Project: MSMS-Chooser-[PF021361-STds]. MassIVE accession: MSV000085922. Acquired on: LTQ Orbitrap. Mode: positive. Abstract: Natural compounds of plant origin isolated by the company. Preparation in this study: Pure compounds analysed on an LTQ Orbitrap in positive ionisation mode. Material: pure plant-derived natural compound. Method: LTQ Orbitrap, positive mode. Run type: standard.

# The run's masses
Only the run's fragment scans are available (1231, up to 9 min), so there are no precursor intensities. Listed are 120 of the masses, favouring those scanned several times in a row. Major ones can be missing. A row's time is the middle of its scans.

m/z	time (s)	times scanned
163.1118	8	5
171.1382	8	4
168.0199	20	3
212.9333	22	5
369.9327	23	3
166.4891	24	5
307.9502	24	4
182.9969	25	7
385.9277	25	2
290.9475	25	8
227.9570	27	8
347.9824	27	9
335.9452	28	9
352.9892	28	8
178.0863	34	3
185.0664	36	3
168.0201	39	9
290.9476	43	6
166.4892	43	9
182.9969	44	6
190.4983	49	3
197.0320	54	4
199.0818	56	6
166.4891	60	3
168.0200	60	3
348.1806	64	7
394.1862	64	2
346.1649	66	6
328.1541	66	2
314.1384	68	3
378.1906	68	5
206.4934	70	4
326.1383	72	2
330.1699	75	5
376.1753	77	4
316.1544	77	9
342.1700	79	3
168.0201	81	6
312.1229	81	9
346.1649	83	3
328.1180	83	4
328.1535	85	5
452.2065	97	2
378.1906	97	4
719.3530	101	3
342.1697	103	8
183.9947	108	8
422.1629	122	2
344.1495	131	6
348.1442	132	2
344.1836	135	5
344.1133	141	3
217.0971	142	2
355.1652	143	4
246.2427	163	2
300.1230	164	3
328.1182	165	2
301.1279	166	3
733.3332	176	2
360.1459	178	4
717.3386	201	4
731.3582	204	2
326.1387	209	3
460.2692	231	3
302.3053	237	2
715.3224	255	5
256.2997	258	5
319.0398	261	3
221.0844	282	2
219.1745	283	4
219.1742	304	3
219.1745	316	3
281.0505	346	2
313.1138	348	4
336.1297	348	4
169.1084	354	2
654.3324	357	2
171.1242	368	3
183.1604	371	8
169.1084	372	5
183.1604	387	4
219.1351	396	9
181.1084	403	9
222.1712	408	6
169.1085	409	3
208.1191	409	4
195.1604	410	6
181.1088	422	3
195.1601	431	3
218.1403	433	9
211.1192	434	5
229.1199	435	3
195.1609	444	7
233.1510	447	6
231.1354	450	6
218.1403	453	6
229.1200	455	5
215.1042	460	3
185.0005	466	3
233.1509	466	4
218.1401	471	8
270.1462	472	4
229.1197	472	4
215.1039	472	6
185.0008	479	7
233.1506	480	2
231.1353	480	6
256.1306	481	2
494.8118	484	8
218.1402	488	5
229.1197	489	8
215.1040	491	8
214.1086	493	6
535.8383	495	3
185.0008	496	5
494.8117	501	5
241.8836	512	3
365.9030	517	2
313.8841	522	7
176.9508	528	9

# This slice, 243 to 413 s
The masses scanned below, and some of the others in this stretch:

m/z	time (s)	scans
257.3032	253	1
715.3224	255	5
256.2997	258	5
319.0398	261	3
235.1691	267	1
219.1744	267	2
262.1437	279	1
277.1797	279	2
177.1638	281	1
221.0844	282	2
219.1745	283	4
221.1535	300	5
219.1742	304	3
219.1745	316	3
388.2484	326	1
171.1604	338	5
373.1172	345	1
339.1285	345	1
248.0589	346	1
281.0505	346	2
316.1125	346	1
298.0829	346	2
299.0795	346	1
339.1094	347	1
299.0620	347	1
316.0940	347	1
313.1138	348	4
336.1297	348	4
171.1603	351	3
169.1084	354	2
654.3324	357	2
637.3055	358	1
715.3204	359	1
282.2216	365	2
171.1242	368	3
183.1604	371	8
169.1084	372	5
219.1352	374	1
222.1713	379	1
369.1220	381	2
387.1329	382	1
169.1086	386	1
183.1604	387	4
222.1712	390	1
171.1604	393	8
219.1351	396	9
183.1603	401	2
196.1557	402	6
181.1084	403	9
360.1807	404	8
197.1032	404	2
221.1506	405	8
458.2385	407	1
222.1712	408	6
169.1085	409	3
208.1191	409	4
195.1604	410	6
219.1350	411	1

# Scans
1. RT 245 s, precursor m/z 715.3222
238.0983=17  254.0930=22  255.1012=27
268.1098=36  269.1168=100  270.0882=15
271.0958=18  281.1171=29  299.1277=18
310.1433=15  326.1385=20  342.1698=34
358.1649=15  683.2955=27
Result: Neutral losses: CH4O to 683.2955. Candidate ion formulas, none certain: C34H51O16+, score 0.08. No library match.

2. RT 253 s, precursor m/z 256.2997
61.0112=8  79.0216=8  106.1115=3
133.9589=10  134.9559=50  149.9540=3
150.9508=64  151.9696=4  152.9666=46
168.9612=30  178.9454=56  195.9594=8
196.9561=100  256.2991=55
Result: Ion formula probably C17H38N+. Much of the strong signal is not assigned to this ion.

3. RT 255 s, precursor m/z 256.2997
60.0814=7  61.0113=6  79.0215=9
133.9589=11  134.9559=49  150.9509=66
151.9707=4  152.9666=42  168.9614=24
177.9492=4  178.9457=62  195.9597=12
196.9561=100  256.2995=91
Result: Ion formula probably C17H38N+. Much of the strong signal is not assigned to this ion.

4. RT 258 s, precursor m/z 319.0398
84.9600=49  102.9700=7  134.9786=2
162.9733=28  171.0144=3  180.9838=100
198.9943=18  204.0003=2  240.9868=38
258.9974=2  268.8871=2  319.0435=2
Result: Likely inorganic or metal-containing ion.

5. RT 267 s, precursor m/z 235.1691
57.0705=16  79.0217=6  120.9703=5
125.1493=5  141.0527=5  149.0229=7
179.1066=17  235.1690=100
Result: Likely formula C15H22O2 ([M+H]+, ion C15H23O2+).
Assigned peaks: m/z 235.1690 C15H23O2+ precursor; m/z 179.1066 C11H15O2+; m/z 57.0705 C4H9+
Chance of each structure for C15H22O2 [M+H]+: 3,5-Ditert-butyl-4-hydroxybenzaldehyde, CC(C)(C)c1cc(C=O)cc(C(C)(C)C)c1O (0.45); 3,5-Di-tert-butylsalicylaldehyde, CC(C)(C)c1cc(C=O)c(O)c(C(C)(C)C)c1 (0.06); none of these (0.49)

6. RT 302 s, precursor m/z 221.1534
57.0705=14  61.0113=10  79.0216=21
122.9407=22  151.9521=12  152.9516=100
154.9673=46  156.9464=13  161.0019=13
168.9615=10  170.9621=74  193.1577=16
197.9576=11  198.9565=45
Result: Neutral losses: CO to 193.1577. By mass alone: 57.0705 C4H9+. No confident formula. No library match.

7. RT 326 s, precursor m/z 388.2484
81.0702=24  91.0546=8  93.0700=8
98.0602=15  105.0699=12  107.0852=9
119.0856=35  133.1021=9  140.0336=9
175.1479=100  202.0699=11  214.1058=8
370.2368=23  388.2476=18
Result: Likely formula C23H33NO4 ([M+H]+, ion C23H34NO4+).
Assigned peaks: m/z 388.2476 C23H34NO4+ precursor; m/z 370.2368 C23H32NO3+; m/z 214.1058 C10H16NO4+; m/z 175.1479 C13H19+; m/z 140.0336 C6H6NO3+; m/z 133.1021 C10H13+; m/z 119.0856 C9H11+; m/z 107.0852 C8H11+; m/z 105.0699 C8H9+; m/z 98.0602 C5H8NO+; m/z 93.0700 C7H9+; m/z 91.0546 C7H7+; m/z 81.0702 C6H9+
Chance of each structure for C23H33NO4 [M+H]+: Cissetin, CC=CC1C=CC2CC(C)CCC2C1(C)C(O)=C1C(=O)C(C(C)O)N(C)C1=O (0.23); 6'-epi-paecilosetin A, CC=CC1C=CC2CC(C)CCC2C1(C)C(O)=C1C(=O)NC(C)(C(C)O)C1=O (0.07); CJ-21, CC=CC1C(C)=CC2CC(C)CCC2C1(C)C(O)=C1C(=O)C(CO)N(C)C1=O (0.06); CC=CC1C(C)=CC2CCC(C)CC2C1(C)C(O)=C1C(=O)C(CO)N(C)C1=O (0.06); none of these (0.58)

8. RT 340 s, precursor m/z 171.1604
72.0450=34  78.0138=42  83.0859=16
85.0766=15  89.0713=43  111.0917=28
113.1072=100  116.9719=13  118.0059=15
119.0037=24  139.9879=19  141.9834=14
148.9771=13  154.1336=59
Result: Likely formula C8H18N4 ([M+H]+, ion C8H19N4+).
Assigned peaks: m/z 154.1336 C8H16N3+; m/z 113.1072 C6H13N2+; m/z 111.0917 C6H11N2+; m/z 85.0766 C4H9N2+; m/z 83.0859 C6H11+

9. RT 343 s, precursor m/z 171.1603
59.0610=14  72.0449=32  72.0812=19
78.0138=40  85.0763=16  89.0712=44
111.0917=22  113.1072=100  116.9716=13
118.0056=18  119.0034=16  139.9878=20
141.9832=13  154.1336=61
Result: Likely formula C8H18N4 ([M+H]+, ion C8H19N4+).
Assigned peaks: m/z 154.1336 C8H16N3+; m/z 113.1072 C6H13N2+; m/z 111.0917 C6H11N2+; m/z 85.0763 C4H9N2+; m/z 72.0812 C4H10N+; m/z 59.0610 C2H7N2+

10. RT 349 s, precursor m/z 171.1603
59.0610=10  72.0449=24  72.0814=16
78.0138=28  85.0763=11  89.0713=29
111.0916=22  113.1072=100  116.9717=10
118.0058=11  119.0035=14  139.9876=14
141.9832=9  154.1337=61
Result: Likely formula C8H18N4 ([M+H]+, ion C8H19N4+).
Assigned peaks: m/z 154.1337 C8H16N3+; m/z 113.1072 C6H13N2+; m/z 111.0916 C6H11N2+; m/z 85.0763 C4H9N2+; m/z 72.0814 C4H10N+; m/z 59.0610 C2H7N2+

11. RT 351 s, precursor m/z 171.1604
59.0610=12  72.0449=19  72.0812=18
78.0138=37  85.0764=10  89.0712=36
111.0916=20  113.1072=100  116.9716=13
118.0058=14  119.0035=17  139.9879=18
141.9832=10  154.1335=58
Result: Likely formula C8H18N4 ([M+H]+, ion C8H19N4+).
Assigned peaks: m/z 154.1335 C8H16N3+; m/z 113.1072 C6H13N2+; m/z 111.0916 C6H11N2+; m/z 85.0764 C4H9N2+; m/z 72.0812 C4H10N+; m/z 59.0610 C2H7N2+

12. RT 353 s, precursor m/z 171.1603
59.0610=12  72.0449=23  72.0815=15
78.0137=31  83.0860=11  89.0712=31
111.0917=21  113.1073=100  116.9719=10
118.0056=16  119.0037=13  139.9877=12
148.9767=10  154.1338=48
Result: Likely formula C8H18N4 ([M+H]+, ion C8H19N4+).
Assigned peaks: m/z 154.1338 C8H16N3+; m/z 113.1073 C6H13N2+; m/z 111.0917 C6H11N2+; m/z 83.0860 C6H11+; m/z 72.0815 C4H10N+; m/z 59.0610 C2H7N2+

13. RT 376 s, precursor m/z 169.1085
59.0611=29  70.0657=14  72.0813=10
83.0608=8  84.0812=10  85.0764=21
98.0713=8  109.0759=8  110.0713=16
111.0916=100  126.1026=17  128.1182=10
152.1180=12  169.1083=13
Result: The ion is C7H13N4O+.
Assigned peaks: m/z 169.1083 C7H13N4O+ precursor; m/z 126.1026 C6H12N3+; m/z 111.0916 C6H11N2+; m/z 110.0713 C5H8N3+; m/z 109.0759 C6H9N2+; m/z 98.0713 C4H8N3+; m/z 85.0764 C4H9N2+; m/z 84.0812 C5H10N+; m/z 83.0608 C4H7N2+; m/z 72.0813 C4H10N+; m/z 70.0657 C4H8N+; m/z 59.0611 C2H7N2+

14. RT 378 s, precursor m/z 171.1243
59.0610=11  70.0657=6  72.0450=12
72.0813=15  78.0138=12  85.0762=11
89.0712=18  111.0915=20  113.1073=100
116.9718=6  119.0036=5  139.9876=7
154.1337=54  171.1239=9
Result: Likely formula C7H14N4O ([M+H]+, ion C7H15N4O+).
Assigned peaks: m/z 171.1239 C7H15N4O+ precursor; m/z 113.1073 C6H13N2+; m/z 111.0915 C6H11N2+; m/z 89.0712 C3H9N2O+; m/z 85.0762 C4H9N2+; m/z 72.0813 C4H10N+; m/z 72.0450 C3H6NO+; m/z 70.0657 C4H8N+; m/z 59.0610 C2H7N2+

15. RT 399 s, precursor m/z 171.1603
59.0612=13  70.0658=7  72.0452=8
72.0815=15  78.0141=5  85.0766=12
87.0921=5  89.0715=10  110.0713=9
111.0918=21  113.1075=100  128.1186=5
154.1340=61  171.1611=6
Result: Likely formula C8H18N4 ([M+H]+, ion C8H19N4+).
Assigned peaks: m/z 171.1611 C8H19N4+ precursor; m/z 154.1340 C8H16N3+; m/z 128.1186 C6H14N3+; m/z 113.1075 C6H13N2+; m/z 111.0918 C6H11N2+; m/z 87.0921 C4H11N2+; m/z 85.0766 C4H9N2+; m/z 72.0815 C4H10N+; m/z 70.0658 C4H8N+; m/z 59.0612 C2H7N2+

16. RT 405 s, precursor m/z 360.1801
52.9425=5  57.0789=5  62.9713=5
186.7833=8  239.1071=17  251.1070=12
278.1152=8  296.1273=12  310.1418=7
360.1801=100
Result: Likely formula C20H25NO5 ([M+H]+, ion C20H26NO5+). A better scan would help confirm this.
Assigned peaks: m/z 360.1801 C20H26NO5+ precursor; m/z 310.1418 C19H20NO3+; m/z 296.1273 C18H18NO3+; m/z 251.1070 C17H15O2+; m/z 239.1071 C16H15O2+

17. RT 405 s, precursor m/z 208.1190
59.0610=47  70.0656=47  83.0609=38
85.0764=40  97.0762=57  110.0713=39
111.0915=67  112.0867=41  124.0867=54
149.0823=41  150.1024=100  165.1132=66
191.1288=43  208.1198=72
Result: Ion formula probably C9H14N5O+.
Assigned peaks: m/z 208.1198 C9H14N5O+ precursor; m/z 165.1132 C8H13N4+; m/z 150.1024 C8H12N3+; m/z 149.0823 C7H9N4+; m/z 124.0867 C6H10N3+; m/z 112.0867 C5H10N3+; m/z 111.0915 C6H11N2+; m/z 110.0713 C5H8N3+; m/z 97.0762 C5H9N2+; m/z 85.0764 C4H9N2+; m/z 83.0609 C4H7N2+; m/z 70.0656 C4H8N+; m/z 59.0610 C2H7N2+

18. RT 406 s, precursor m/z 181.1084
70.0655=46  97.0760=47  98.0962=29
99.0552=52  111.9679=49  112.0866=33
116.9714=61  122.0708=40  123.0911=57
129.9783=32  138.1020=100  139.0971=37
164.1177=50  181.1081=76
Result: Likely formula C8H12N4O ([M+H]+, ion C8H13N4O+).
Assigned peaks: m/z 181.1081 C8H13N4O+ precursor; m/z 139.0971 C6H11N4+; m/z 138.1020 C7H12N3+; m/z 123.0911 C7H11N2+; m/z 122.0708 C6H8N3+; m/z 112.0866 C5H10N3+; m/z 99.0552 C4H7N2O+; m/z 98.0962 C6H12N+; m/z 97.0760 C5H9N2+; m/z 70.0655 C4H8N+

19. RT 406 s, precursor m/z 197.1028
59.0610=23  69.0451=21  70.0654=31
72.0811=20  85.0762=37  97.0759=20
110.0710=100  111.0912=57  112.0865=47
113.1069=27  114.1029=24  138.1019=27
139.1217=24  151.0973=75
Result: Likely formula C8H12N4O2 ([M+H]+, ion C8H13N4O2+).
Assigned peaks: m/z 151.0973 C7H11N4+; m/z 138.1019 C7H12N3+; m/z 114.1029 C5H12N3+; m/z 113.1069 C6H13N2+; m/z 112.0865 C5H10N3+; m/z 111.0912 C6H11N2+; m/z 110.0710 C5H8N3+; m/z 97.0759 C5H9N2+; m/z 85.0762 C4H9N2+; m/z 72.0811 C4H10N+; m/z 70.0654 C4H8N+; m/z 69.0451 C3H5N2+; m/z 59.0610 C2H7N2+
Chance of each structure for C8H12N4O2 [M+H]+: 2-acetamido-3-(1H-imidazol-5-yl)propanamide, CC(=O)NC(Cc1cnc[nH]1)C(N)=O (0.09); N-acetyl-2-amino-3-(1H-imidazol-5-yl)propanamide, CC(=O)NC(=O)C(N)Cc1cnc[nH]1 (0.06); CC(=N)NC(Cc1cnc[nH]1)C(=O)O (in silico) (0.03); none of these (0.82)

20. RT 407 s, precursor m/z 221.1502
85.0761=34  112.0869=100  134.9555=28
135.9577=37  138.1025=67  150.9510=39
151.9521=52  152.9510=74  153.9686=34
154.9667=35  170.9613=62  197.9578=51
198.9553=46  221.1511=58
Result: Ion formula probably C10H17N6+. A better scan would help confirm this. Much of the strong signal is not assigned to this ion.

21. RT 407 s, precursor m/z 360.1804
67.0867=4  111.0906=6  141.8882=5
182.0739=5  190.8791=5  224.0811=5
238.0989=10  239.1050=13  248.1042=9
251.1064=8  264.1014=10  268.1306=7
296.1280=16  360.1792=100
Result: Likely formula C20H25NO5 ([M+H]+, ion C20H26NO5+). A better scan would help confirm this.
Assigned peaks: m/z 360.1792 C20H26NO5+ precursor; m/z 296.1280 C18H18NO3+; m/z 264.1014 C17H14NO2+; m/z 251.1064 C17H15O2+; m/z 239.1050 C16H15O2+

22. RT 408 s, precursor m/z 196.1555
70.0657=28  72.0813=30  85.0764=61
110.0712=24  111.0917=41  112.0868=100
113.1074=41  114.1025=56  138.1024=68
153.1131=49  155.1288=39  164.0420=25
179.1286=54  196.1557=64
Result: The ion is C9H18N5+.
Assigned peaks: m/z 196.1557 C9H18N5+ precursor; m/z 179.1286 C9H15N4+; m/z 155.1288 C7H15N4+; m/z 153.1131 C7H13N4+; m/z 138.1024 C7H12N3+; m/z 114.1025 C5H12N3+; m/z 113.1074 C6H13N2+; m/z 112.0868 C5H10N3+; m/z 111.0917 C6H11N2+; m/z 110.0712 C5H8N3+; m/z 85.0764 C4H9N2+; m/z 72.0813 C4H10N+; m/z 70.0657 C4H8N+

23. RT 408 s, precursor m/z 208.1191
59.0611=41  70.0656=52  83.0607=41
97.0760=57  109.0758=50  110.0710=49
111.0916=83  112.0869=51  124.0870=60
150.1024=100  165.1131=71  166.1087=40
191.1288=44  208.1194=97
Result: Ion formula probably C9H14N5O+.
Assigned peaks: m/z 208.1194 C9H14N5O+ precursor; m/z 166.1087 C7H12N5+; m/z 165.1131 C8H13N4+; m/z 150.1024 C8H12N3+; m/z 124.0870 C6H10N3+; m/z 112.0869 C5H10N3+; m/z 111.0916 C6H11N2+; m/z 110.0710 C5H8N3+; m/z 109.0758 C6H9N2+; m/z 97.0760 C5H9N2+; m/z 83.0607 C4H7N2+; m/z 70.0656 C4H8N+; m/z 59.0611 C2H7N2+

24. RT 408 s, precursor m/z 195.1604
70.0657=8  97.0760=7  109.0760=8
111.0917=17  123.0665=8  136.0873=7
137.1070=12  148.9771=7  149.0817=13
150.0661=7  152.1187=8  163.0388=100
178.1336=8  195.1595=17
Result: Ion formula probably C10H19N4+. Much of the strong signal is not assigned to this ion.

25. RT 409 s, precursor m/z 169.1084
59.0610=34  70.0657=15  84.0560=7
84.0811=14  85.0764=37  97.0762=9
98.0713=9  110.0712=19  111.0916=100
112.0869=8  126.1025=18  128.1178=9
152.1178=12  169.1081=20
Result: The ion is C7H13N4O+.
Assigned peaks: m/z 169.1081 C7H13N4O+ precursor; m/z 126.1025 C6H12N3+; m/z 112.0869 C5H10N3+; m/z 111.0916 C6H11N2+; m/z 110.0712 C5H8N3+; m/z 98.0713 C4H8N3+; m/z 97.0762 C5H9N2+; m/z 85.0764 C4H9N2+; m/z 84.0811 C5H10N+; m/z 84.0560 C3H6N3+; m/z 70.0657 C4H8N+; m/z 59.0610 C2H7N2+

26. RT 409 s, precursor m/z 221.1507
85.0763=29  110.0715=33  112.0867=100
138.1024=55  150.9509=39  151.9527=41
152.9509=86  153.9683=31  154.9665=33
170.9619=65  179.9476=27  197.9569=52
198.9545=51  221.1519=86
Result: Ion formula probably C10H17N6+. Much of the strong signal is not assigned to this ion.

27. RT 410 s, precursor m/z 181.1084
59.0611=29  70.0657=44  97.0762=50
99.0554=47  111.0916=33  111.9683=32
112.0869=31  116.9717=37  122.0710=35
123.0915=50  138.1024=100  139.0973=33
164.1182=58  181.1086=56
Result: Likely formula C8H12N4O ([M+H]+, ion C8H13N4O+).
Assigned peaks: m/z 181.1086 C8H13N4O+ precursor; m/z 139.0973 C6H11N4+; m/z 138.1024 C7H12N3+; m/z 123.0915 C7H11N2+; m/z 122.0710 C6H8N3+; m/z 112.0869 C5H10N3+; m/z 111.0916 C6H11N2+; m/z 99.0554 C4H7N2O+; m/z 97.0762 C5H9N2+; m/z 70.0657 C4H8N+; m/z 59.0611 C2H7N2+

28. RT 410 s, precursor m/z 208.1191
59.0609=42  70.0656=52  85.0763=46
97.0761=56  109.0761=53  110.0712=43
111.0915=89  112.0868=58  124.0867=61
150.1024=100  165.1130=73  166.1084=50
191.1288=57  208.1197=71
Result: Ion formula probably C9H14N5O+.
Assigned peaks: m/z 208.1197 C9H14N5O+ precursor; m/z 166.1084 C7H12N5+; m/z 165.1130 C8H13N4+; m/z 150.1024 C8H12N3+; m/z 124.0867 C6H10N3+; m/z 112.0868 C5H10N3+; m/z 111.0915 C6H11N2+; m/z 110.0712 C5H8N3+; m/z 109.0761 C6H9N2+; m/z 97.0761 C5H9N2+; m/z 85.0763 C4H9N2+; m/z 70.0656 C4H8N+; m/z 59.0609 C2H7N2+

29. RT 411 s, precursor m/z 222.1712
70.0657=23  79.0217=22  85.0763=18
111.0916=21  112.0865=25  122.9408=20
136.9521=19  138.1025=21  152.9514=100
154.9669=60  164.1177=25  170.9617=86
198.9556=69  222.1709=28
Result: Likely formula C11H19N5 ([M+H]+, ion C11H20N5+). Much of the strong signal is not assigned to this ion.

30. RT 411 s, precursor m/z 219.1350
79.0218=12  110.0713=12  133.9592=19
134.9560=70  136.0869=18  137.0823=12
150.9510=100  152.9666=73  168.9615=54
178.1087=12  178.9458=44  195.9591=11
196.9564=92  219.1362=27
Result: Ion formula probably C10H15N6+. A better scan would help confirm this. Much of the strong signal is not assigned to this ion.

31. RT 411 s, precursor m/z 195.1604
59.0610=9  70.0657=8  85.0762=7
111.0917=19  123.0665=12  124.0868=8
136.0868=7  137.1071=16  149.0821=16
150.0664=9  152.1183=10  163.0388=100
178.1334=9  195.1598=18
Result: Ion formula probably C10H19N4+. Much of the strong signal is not assigned to this ion.

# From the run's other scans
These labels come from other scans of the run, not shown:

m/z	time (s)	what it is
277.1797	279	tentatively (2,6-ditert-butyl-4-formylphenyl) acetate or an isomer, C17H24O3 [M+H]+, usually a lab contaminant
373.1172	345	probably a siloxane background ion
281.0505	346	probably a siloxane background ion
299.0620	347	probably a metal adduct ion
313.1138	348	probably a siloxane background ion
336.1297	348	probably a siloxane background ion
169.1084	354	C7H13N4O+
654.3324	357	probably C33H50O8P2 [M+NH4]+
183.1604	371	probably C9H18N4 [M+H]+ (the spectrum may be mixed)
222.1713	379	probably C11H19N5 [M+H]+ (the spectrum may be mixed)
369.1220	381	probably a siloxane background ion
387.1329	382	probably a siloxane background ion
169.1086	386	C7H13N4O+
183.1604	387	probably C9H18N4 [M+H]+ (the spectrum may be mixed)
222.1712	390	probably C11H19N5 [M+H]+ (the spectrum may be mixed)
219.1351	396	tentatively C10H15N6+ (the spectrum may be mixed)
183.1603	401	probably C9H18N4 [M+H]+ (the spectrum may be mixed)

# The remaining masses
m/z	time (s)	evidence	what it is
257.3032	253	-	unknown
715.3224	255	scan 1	unknown
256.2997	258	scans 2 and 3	tentatively C17H38N+ (the spectrum may be mixed)
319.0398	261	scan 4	probably an inorganic or metal-containing ion
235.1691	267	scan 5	probably C15H22O2 [M+H]+
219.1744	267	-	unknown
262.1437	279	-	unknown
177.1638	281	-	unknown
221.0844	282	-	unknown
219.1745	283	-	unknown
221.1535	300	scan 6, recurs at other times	unknown (perhaps background, or a peak's tail)
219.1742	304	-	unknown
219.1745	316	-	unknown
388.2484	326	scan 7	probably C23H33NO4 [M+H]+
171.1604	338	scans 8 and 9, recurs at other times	probably C8H18N4 [M+H]+ (perhaps background, or a peak's tail)
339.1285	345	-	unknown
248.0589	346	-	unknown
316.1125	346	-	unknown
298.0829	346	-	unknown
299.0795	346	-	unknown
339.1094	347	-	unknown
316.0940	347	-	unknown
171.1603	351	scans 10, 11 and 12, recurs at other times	probably C8H18N4 [M+H]+ (perhaps background, or a peak's tail)
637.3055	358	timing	probably [M+H]+ of the molecule that gives 654.3324 (C33H50O8P2)
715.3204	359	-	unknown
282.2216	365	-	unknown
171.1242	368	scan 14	probably C7H14N4O [M+H]+
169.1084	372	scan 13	C7H13N4O+
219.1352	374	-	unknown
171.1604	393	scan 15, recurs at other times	probably C8H18N4 [M+H]+ (perhaps background, or a peak's tail)
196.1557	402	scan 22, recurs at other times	C9H18N5+ (perhaps background, or a peak's tail)
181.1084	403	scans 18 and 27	probably C8H12N4O [M+H]+
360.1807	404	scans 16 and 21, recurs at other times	probably C20H25NO5 [M+H]+ (perhaps background, or a peak's tail)
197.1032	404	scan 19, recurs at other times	probably C8H12N4O2 [M+H]+ (perhaps background, or a peak's tail)
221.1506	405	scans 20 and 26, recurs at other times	tentatively C10H17N6+ (the spectrum may be mixed) (perhaps background, or a peak's tail)
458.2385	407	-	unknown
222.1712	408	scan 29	probably C11H19N5 [M+H]+ (the spectrum may be mixed)
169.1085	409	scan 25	C7H13N4O+
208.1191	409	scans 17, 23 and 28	tentatively C9H14N5O+
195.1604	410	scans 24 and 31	tentatively C10H19N4+ (the spectrum may be mixed)
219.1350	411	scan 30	tentatively C10H15N6+ (the spectrum may be mixed)

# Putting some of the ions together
- At 357 s, 2 masses probably come from one molecule, C33H50O8P2: 654.3324 [M+NH4]+ and 637.3055 [M+H]+.